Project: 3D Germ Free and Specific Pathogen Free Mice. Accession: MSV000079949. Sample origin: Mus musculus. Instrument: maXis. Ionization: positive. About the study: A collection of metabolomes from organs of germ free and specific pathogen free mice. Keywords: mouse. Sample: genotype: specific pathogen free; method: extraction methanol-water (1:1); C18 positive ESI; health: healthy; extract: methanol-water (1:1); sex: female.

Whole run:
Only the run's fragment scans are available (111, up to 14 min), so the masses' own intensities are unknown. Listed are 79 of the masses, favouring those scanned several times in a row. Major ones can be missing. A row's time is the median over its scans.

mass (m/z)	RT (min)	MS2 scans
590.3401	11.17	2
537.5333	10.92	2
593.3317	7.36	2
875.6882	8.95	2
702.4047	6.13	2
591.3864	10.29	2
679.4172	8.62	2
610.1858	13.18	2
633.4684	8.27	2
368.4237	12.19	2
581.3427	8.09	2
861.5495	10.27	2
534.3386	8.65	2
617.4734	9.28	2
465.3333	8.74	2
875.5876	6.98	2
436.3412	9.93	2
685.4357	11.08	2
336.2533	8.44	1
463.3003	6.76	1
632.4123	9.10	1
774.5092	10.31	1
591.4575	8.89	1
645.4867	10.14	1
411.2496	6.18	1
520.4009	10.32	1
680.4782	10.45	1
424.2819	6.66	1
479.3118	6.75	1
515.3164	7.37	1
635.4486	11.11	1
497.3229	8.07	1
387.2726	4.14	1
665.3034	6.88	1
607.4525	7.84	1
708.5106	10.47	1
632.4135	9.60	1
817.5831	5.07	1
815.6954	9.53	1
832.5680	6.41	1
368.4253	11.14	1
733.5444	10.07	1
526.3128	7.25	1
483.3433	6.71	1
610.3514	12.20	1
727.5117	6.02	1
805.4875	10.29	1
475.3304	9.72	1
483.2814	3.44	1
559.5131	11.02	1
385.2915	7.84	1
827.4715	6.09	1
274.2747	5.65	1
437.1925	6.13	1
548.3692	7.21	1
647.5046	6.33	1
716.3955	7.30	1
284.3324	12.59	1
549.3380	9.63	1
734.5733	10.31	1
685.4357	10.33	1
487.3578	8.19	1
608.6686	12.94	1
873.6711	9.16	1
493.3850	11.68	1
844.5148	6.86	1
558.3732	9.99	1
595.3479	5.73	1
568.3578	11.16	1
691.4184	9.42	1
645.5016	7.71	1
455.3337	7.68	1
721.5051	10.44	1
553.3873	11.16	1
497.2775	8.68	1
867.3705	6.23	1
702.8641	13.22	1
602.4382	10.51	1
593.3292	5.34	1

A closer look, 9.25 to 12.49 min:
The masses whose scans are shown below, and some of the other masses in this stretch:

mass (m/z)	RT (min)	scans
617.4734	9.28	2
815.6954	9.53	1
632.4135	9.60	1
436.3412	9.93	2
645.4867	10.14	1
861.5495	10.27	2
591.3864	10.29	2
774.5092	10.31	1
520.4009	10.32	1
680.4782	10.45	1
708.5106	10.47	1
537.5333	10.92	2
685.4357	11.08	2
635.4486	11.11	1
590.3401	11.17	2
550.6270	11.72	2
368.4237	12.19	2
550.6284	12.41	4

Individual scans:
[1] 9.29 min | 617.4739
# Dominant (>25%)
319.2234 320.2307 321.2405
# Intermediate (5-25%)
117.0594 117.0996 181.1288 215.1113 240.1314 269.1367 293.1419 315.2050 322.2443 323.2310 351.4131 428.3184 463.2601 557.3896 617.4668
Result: Tentative composition C36H66NaO6+.
Peaks:
319.2234 C18H32NaO3+

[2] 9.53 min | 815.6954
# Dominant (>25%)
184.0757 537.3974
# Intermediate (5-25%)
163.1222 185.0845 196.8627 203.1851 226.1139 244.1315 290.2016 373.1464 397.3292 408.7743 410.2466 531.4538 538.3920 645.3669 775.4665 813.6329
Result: Ion formula C47H96N2O6P+; adduct and structure open. This scan alone may not settle the call.

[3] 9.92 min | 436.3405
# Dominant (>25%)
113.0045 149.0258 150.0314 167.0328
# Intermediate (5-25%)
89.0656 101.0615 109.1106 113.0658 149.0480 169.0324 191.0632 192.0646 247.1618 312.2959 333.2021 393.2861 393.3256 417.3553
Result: Tentative composition C26H46NO4+.

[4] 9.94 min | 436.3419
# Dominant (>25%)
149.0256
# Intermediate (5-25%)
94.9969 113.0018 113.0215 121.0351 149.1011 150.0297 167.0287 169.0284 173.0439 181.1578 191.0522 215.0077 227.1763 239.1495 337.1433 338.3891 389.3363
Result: Ion formula C26H46NO4+; adduct and structure open.

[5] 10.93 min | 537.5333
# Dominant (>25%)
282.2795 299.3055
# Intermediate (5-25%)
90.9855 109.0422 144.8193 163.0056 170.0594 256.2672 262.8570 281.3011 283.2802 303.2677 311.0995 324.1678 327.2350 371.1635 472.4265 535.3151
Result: Tentative composition C34H69N2O2+. Much of the strong signal is not assigned to this ion.

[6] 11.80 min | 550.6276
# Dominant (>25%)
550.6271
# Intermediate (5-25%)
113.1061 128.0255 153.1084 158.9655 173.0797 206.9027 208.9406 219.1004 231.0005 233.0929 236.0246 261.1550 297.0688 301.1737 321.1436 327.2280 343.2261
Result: Tentative composition C38H80N+.

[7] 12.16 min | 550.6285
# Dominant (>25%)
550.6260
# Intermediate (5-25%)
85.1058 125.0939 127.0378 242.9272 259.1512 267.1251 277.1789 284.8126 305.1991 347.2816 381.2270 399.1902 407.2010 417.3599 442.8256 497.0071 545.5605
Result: Tentative composition C38H80N+. This scan alone may not settle the call. Much of the strong signal is not assigned to this ion.

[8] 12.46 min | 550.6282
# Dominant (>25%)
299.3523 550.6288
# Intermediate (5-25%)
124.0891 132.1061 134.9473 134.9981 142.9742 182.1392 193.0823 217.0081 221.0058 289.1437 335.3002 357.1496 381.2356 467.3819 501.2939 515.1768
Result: Tentative composition C38H80N+. Much of the strong signal is not assigned to this ion.

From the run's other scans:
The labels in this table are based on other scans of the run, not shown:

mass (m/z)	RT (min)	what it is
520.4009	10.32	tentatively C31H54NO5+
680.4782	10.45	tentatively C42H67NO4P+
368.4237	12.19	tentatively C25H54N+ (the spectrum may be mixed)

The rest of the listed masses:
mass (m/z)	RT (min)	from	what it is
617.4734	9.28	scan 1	tentatively C36H66NaO6+
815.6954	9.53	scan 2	probably C47H96N2O6P+
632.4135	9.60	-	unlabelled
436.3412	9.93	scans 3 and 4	tentatively C26H46NO4+
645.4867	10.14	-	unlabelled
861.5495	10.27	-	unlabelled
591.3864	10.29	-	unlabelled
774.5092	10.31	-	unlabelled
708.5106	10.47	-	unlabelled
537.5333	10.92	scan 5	tentatively C34H69N2O2+ (the spectrum may be mixed)
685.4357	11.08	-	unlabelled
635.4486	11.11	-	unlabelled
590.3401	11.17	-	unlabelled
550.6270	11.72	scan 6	tentatively C38H80N+
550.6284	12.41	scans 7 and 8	tentatively C38H80N+ (the spectrum may be mixed)